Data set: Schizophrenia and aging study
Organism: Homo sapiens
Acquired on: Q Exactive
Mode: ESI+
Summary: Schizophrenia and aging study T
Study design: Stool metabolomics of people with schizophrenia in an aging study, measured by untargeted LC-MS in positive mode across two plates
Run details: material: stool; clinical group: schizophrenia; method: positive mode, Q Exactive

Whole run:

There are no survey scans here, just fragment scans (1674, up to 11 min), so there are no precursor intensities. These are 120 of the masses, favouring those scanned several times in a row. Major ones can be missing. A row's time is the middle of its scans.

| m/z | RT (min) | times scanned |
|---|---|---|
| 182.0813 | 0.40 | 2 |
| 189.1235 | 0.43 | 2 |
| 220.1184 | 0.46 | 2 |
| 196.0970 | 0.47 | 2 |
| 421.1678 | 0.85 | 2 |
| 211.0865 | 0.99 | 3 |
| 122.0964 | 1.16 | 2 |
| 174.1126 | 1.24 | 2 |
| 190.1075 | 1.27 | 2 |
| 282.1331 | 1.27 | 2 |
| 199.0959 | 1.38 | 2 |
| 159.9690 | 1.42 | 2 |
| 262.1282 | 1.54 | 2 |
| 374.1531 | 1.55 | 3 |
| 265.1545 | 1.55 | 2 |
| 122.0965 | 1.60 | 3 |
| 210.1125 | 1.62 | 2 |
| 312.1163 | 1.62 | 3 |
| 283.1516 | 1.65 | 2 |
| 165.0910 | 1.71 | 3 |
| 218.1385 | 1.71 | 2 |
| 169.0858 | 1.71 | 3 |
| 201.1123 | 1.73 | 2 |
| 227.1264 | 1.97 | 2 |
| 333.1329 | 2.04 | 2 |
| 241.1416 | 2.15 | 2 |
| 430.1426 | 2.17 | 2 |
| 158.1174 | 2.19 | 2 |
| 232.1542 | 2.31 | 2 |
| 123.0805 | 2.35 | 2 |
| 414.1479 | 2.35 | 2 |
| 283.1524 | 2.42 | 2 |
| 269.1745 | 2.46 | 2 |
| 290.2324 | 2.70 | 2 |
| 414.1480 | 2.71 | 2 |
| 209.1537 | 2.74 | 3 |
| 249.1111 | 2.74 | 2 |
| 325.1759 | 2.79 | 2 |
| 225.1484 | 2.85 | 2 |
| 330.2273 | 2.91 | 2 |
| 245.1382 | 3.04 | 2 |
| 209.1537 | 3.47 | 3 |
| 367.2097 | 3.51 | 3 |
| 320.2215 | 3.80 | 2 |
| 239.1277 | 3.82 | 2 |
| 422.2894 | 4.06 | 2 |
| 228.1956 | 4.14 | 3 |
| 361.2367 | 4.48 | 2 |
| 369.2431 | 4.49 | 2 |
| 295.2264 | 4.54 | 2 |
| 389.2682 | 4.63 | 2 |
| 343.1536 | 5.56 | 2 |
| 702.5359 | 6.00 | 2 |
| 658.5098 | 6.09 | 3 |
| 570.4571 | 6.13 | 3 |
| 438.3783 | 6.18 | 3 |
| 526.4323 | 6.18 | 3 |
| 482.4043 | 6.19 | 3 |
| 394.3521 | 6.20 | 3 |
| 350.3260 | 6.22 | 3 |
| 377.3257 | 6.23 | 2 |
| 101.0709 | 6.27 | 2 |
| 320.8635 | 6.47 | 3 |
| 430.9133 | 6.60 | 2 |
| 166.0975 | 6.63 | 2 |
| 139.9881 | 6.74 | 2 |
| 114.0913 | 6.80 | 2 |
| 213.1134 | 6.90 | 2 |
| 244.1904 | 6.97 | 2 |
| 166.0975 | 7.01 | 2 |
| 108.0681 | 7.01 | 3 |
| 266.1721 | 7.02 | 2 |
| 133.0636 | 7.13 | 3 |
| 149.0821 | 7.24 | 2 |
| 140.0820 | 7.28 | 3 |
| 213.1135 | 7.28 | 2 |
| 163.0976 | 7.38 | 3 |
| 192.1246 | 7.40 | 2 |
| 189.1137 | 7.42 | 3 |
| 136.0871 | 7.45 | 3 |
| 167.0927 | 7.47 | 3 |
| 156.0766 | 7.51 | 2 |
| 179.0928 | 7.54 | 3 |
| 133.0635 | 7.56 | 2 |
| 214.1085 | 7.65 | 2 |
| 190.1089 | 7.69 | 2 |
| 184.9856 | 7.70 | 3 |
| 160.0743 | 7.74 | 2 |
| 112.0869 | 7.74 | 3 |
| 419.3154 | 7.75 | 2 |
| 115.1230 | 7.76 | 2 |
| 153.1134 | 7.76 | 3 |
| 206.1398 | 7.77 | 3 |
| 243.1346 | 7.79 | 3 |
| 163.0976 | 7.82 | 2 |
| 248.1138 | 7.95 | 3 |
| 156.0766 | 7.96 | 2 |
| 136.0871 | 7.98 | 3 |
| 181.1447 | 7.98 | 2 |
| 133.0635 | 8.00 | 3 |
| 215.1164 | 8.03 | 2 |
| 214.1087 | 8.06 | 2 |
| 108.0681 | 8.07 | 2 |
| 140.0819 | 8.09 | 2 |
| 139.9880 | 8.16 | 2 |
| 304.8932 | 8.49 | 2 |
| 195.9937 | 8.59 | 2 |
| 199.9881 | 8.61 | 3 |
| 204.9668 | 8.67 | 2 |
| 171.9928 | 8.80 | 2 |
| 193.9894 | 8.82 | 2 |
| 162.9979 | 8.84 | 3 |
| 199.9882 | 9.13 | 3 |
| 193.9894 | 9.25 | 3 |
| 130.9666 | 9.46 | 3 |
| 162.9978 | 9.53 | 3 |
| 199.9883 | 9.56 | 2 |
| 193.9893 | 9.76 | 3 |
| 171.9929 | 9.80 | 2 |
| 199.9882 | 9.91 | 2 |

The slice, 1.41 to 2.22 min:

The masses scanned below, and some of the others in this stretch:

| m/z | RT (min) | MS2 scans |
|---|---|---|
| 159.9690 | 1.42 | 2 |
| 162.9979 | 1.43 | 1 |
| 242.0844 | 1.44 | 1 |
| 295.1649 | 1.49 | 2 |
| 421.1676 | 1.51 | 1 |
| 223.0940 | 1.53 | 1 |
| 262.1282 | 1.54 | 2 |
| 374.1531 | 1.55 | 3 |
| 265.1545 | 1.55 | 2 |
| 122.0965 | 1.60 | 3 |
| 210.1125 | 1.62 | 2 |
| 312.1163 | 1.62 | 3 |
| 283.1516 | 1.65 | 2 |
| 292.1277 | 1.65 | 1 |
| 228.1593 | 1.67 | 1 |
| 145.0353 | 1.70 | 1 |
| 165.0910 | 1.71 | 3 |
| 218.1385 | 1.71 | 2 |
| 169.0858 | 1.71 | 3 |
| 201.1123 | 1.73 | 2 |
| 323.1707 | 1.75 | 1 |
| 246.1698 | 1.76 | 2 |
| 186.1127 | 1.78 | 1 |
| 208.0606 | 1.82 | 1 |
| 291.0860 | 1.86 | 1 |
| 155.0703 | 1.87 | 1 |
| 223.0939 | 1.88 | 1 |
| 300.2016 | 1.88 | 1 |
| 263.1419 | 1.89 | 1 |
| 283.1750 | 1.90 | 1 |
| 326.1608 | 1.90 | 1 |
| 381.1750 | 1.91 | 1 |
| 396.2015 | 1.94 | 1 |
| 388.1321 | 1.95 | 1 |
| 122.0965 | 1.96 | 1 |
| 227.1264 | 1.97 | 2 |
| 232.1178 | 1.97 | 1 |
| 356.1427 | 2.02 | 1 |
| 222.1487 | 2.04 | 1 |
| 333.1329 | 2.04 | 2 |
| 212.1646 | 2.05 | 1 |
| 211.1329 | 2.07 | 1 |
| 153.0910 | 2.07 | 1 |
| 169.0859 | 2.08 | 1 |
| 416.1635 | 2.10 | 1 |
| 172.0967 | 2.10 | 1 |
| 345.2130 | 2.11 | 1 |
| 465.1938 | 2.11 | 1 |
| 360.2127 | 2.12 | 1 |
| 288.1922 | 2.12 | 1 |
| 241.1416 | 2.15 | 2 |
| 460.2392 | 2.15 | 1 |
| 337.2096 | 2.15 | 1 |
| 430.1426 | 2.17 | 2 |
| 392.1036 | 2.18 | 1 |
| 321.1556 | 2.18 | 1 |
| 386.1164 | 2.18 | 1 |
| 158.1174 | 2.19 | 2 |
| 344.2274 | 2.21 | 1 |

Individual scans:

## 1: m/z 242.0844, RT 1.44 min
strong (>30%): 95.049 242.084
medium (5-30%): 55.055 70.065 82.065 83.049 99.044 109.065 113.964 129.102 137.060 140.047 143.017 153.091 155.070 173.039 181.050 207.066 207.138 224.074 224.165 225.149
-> Losses from the precursor: H2O to 224.074. Low-mass fragments fit 155.070 C8H11O3+, 137.060 C8H9O2+, 109.065 C7H9O+, 99.044 C5H7O2+, 95.049 C6H7O+.

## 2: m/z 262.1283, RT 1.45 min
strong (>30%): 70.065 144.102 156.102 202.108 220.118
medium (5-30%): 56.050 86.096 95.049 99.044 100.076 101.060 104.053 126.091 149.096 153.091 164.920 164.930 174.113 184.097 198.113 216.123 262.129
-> Assigned product ions: 156.102 C8H14NO2+, 70.065 C4H8N+. Likely formula C11H19NO6 ([M+H]+, ion C11H20NO6+). Estimated probability 0.94. Likely class: Carboxylic acids and derivatives.

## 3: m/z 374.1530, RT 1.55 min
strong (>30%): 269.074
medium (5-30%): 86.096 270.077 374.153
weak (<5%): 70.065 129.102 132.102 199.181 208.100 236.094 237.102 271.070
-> Assigned product ions: 269.074 C15H13N2OS+, 132.102 C6H14NO2+, 129.102 C6H13N2O+, 86.096 C5H12N+. C19H24N3O3S+ fits the precursor's mass; [M+H]+ of C19H23N3O3S. Structure not assigned.

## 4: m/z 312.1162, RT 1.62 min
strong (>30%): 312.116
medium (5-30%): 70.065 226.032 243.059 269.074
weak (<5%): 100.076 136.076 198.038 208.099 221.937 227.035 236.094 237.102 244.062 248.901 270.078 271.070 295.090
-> Peaks explained: 269.074 C15H13N2OS+, 226.032 C13H8NOS+, 70.065 C4H8N+. Likely formula C17H17N3OS ([M+H]+, ion C17H18N3OS+). Estimated probability 0.98. Likely class: Benzothiazepines.
Ranked candidates for C17H17N3OS [M+H]+: 6-piperazin-1-ylbenzo[b][1,4]benzothiazepin-2-ol, Oc1ccc2c(c1)Sc1ccccc1C(N1CCNCC1)=N2, p=56%; 6-piperazin-1-ylbenzo[b][1,4]benzothiazepin-9-ol, Oc1ccc2c(c1)Sc1ccccc1N=C2N1CCNCC1, p=5%; not listed, p=39%

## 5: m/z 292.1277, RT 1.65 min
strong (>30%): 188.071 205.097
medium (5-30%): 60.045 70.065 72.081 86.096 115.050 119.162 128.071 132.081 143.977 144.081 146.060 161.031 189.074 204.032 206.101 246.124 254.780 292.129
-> Losses from the precursor: CH2O2 to 246.124. Fragments: 205.097 C11H13N2O2+, 188.071 C11H10NO2+, 60.045 C2H6NO+. Likely NC(CO)C(=O)NC(Cc1c[nH]c2ccccc12)C(=O)O or a close isomer (C14H17N3O4, [M+H]+). Estimated probability 0.71. Likely class: Carboxylic acids and derivatives.

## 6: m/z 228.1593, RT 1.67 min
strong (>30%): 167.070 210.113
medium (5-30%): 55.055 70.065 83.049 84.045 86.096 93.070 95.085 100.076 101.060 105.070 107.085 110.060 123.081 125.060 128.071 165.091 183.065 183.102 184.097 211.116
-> Losses from the precursor: C2H7N to 183.102. Composition C12H22NO3+; not identified further. A better scan would help confirm this. Much of the strong signal is not assigned to this ion.

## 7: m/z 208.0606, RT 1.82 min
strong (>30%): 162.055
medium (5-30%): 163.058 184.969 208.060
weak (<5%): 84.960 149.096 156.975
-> Likely formula C10H9NO4 ([M+H]+, ion C10H10NO4+). Estimated probability 0.91.

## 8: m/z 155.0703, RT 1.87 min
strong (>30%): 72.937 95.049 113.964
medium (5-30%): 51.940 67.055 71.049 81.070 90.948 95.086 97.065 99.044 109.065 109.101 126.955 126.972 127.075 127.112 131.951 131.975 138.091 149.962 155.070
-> Losses from the precursor: CO to 127.075, CH2O2 to 109.065, C2H4O2 to 95.049. Fragment formulas: 97.065 C6H9O+, 95.049 C6H7O+. Likely formula C8H10O3 ([M+H]+, ion C8H11O3+). Much of the strong signal is not assigned to this ion.

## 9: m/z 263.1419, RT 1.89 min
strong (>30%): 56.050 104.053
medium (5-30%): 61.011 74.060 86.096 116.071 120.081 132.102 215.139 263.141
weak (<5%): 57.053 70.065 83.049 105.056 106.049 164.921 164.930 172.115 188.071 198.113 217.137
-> Fragments: 215.139 C10H19N2O3+, 104.053 C4H10NS+, 61.011 C2H5S+, 56.050 C3H6N+. Likely formula C11H22N2O3S ([M+H]+, ion C11H23N2O3S+). Estimated probability 0.97. Likely class: Carboxylic acids and derivatives.

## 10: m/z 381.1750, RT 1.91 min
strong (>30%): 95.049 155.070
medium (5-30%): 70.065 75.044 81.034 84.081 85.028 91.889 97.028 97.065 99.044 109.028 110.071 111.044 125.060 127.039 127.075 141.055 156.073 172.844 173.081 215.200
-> Fragments: 155.070 C8H11O3+, 99.044 C5H7O2+, 95.049 C6H7O+. Composition C16H29O10+; not identified further. Estimated probability 0.98.

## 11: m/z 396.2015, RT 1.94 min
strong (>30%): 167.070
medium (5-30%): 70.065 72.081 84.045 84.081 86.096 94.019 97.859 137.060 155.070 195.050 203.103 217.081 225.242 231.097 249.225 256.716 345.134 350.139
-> Assigned product ions: 167.070 C9H11O3+, 137.060 C8H9O2+. Composition C20H30NO7+; not identified further. Estimated probability 0.97.

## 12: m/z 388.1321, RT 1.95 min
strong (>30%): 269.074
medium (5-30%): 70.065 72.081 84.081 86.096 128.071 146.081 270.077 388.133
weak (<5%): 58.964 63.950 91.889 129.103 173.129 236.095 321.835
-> Assigned product ions: 269.074 C15H13N2OS+, 86.096 C5H12N+. Level 4: C19H21N3O4S | [M+H]+.

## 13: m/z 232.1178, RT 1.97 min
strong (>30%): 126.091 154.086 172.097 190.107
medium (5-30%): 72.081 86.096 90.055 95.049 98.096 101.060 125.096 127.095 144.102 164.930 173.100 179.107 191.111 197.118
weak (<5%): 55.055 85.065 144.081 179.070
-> Assigned product ions: 190.107 C8H16NO4+, 172.097 C8H14NO3+, 154.086 C8H12NO2+, 144.102 C7H14NO2+, 126.091 C7H12NO+, 101.060 C5H9O2+. Likely formula C10H17NO5 ([M+H]+, ion C10H18NO5+). Estimated probability 0.94. Likely class: Carboxylic acids and derivatives.

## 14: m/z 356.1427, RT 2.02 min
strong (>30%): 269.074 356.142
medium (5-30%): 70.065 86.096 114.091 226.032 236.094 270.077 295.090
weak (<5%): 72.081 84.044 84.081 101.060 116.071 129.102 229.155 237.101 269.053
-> Assigned product ions: 269.074 C15H13N2OS+, 114.091 C6H12NO+. Likely formula C19H21N3O2S ([M+H]+, ion C19H22N3O2S+). Estimated probability 0.97. Likely class: Benzothiazepines.
Ranked candidates for C19H21N3O2S [M+H]+: OCCN1CCN(C2=Nc3ccc(O)cc3Sc3ccccc32)CC1 (in silico), p=14%; not listed, p=86%

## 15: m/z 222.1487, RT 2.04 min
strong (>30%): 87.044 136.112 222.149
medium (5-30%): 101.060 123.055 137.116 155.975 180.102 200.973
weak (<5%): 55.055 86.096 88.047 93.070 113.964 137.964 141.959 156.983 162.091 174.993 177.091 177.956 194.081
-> Fragment formulas: 180.102 C10H14NO2+, 162.091 C10H12NO+, 136.112 C9H14N+, 101.060 C5H9O2+, 87.044 C4H7O2+, 55.055 C4H7+. Composition C13H20NO2+; not identified further. Estimated probability 0.91.

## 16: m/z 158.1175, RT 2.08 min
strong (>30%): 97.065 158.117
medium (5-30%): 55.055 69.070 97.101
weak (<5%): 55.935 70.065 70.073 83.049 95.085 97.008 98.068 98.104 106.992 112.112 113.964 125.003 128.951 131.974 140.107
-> Assigned product ions: 97.101 C7H13+, 97.065 C6H9O+, 69.070 C5H9+. Composition C8H16NO2+; not identified further. Estimated probability 1.00.

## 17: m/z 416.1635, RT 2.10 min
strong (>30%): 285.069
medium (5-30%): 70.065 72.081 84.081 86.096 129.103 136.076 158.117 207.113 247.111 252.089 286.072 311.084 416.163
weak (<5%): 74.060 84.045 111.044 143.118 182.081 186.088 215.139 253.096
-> Peaks explained: 285.069 C15H13N2O2S+, 158.117 C8H16NO2+, 136.076 C8H10NO+, 86.096 C5H12N+, 72.081 C4H10N+, 70.065 C4H8N+. Ion formula probably C21H26N3O4S+. Estimated probability 0.59.
Ranked candidates for C21H25N3O4S [M+H]+: O=S1(=O)c2ccccc2N=C(N2CCN(CCOCCO)CC2)c2ccccc21, p=21%; O=S1c2cc(O)ccc2N=C(N2CCN(CCOCCO)CC2)c2ccccc21, p=4%; OCCOCCN1CCN(C2=Nc3ccc(O)c(O)c3Sc3ccccc32)CC1 (in silico), p=3%; not listed, p=72%

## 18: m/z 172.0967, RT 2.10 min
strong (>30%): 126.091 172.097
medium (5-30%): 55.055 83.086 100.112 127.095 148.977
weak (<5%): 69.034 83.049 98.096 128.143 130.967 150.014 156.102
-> Peaks explained: 126.091 C7H12NO+, 100.112 C6H14N+, 83.086 C6H11+, 55.055 C4H7+. Likely formula C8H13NO3 ([M+H]+, ion C8H14NO3+). Estimated probability 0.94. Likely class: Carboxylic acids and derivatives.

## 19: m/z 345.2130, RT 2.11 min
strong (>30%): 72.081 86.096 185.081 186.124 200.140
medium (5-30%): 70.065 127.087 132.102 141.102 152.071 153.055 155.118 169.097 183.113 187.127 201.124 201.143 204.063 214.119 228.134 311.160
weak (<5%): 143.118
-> Assigned product ions: 186.124 C8H16N3O2+, 185.081 C9H13O4+, 72.081 C4H10N+. Likely formula C15H28N4O5 ([M+H]+, ion C15H29N4O5+). Estimated probability 0.96.

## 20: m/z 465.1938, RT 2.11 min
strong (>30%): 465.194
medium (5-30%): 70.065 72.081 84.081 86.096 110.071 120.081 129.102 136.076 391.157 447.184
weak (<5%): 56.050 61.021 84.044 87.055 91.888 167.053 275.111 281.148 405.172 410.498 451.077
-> Losses from the precursor: H2O to 447.184. Low-mass fragments fit 136.076 C8H10NO+, 86.096 C5H12N+, 84.081 C5H10N+, 72.081 C4H10N+, 70.065 C4H8N+. Possible markers: 136.076 (tyrosine immonium), 86.096 (leucine or isoleucine immonium), 84.081 (lysine or pipecolate immonium). Ranked ion formulas (unconfirmed): C16H29N6O10+, score 0.24.

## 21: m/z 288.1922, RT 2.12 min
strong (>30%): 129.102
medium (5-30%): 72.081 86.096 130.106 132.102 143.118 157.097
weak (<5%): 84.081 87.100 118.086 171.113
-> Fragment formulas: 129.102 C6H13N2O+, 86.096 C5H12N+, 72.081 C4H10N+. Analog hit: ValylIsoleucine | CCC(C)C(NC(=O)C(N)C(C)C)C(=O)O | [M+H]+ | delta +57.0215 | +C2H3NO. Likely C13H25N3O4, observed as [M+H]+. Treat the relationship as a lead only.

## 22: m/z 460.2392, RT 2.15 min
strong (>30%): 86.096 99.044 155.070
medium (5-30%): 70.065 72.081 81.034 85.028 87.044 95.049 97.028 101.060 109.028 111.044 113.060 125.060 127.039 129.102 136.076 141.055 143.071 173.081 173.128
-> Assigned ions: 155.070 C8H11O3+, 125.060 C7H9O2+, 99.044 C5H7O2+. Composition C18H38NO12+; not identified further. Estimated probability 0.93.

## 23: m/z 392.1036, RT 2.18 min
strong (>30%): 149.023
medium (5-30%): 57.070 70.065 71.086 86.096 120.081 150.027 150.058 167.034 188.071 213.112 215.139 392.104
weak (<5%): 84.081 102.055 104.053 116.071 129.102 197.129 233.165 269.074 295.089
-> Likely formula C19H19N3O3S ([M+Na]+, ion C19H19N3NaO3S+). Estimated probability 0.85. Likely class: Benzothiazepines. This ion alone may not settle the call.

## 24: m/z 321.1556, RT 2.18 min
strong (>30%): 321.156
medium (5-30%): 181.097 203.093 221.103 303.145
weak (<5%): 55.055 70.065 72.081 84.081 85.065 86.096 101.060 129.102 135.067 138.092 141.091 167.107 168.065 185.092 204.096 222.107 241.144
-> Fragment formulas: 303.145 C15H19N4O3+, 221.103 C10H13N4O2+, 203.093 C10H11N4O+, 181.097 C9H13N2O2+. Formula C15H20N4O4 ([M+H]+), rings plus double bonds: 8. No structure assigned.

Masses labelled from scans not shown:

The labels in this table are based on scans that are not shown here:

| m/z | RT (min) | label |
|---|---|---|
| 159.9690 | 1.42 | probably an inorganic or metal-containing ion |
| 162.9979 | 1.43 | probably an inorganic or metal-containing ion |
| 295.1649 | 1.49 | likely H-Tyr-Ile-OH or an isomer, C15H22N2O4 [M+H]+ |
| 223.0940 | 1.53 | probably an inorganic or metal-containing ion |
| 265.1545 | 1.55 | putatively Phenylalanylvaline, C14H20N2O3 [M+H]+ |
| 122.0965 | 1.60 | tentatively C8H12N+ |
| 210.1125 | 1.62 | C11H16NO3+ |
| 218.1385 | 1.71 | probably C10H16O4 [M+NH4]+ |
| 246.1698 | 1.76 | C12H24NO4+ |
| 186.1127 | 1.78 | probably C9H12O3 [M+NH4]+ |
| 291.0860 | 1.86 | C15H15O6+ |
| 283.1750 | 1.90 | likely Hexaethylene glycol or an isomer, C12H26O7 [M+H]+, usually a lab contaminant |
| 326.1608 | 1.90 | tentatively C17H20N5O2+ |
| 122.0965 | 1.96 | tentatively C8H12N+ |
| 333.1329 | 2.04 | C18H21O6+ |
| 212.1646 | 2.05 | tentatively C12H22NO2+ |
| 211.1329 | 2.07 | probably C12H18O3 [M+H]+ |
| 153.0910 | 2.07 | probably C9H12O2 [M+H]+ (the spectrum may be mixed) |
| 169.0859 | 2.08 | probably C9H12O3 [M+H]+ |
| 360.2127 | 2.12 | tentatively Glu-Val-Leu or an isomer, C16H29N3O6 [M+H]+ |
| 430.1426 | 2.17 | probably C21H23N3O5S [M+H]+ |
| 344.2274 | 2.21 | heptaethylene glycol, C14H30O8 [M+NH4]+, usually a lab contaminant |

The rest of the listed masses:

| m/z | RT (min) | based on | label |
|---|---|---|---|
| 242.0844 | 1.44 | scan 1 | unknown |
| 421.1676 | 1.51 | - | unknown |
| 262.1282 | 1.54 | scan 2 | probably C11H19NO6 [M+H]+ |
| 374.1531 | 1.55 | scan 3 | probably C19H23N3O3S [M+H]+ |
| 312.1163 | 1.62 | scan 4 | probably C17H17N3OS [M+H]+ |
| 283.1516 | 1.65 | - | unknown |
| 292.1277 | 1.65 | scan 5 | likely NC(CO)C(=O)NC(Cc1c[nH]c2ccccc12)C(=O)O or an isomer, C14H17N3O4 [M+H]+ |
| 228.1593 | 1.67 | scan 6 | probably C12H22NO3+ (the spectrum may be mixed) |
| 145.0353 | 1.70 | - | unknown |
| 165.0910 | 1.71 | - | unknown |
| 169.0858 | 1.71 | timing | probably [M+H]+ of the molecule that gives 186.1127 (C9H12O3) |
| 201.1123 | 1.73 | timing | probably [M+H]+ of the molecule that gives 218.1385 (C10H16O4) |
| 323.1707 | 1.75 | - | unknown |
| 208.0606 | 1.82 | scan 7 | probably C10H9NO4 [M+H]+ |
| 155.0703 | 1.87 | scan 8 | probably C8H10O3 [M+H]+ (the spectrum may be mixed) |
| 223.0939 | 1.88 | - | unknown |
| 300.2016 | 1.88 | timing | probably [M+NH4]+ of the molecule that gives 283.1750 (likely Hexaethylene glycol or an isomer), usually a lab contaminant |
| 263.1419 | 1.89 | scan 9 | probably C11H22N2O3S [M+H]+ |
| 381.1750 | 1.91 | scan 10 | C16H29O10+ |
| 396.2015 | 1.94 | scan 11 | C20H30NO7+ |
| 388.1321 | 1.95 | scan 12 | probably C19H21N3O4S [M+H]+ |
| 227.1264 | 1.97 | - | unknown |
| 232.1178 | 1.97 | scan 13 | probably C10H17NO5 [M+H]+ |
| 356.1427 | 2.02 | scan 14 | probably C19H21N3O2S [M+H]+ |
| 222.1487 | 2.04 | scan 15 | C13H20NO2+ |
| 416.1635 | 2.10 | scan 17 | tentatively C21H26N3O4S+ |
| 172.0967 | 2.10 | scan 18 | probably C8H13NO3 [M+H]+ |
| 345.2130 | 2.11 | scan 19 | probably C15H28N4O5 [M+H]+ |
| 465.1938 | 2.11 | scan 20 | unknown |
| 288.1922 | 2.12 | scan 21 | probably C13H25N3O4 [M+H]+ |
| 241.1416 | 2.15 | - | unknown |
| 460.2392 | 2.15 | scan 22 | C18H38NO12+ |
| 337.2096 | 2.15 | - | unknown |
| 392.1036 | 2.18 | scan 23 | probably C19H19N3O3S [M+Na]+ |
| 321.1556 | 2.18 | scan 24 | probably C15H20N4O4 [M+H]+ |
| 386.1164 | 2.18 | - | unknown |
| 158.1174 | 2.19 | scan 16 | C8H16NO2+ |

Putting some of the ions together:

- At 1.71 min, 2 masses probably come from one molecule, C10H16O4: 218.1385 [M+NH4]+ and 201.1123 [M+H]+.
- At 1.78 min, 2 masses probably come from one molecule, C9H12O3: 186.1127 [M+NH4]+ and 169.0858 [M+H]+.
- At 1.90 min, 2 masses probably come from one molecule, likely Hexaethylene glycol or an isomer (C12H26O7), usually a lab contaminant: 283.1750 [M+H]+ and 300.2016 [M+NH4]+.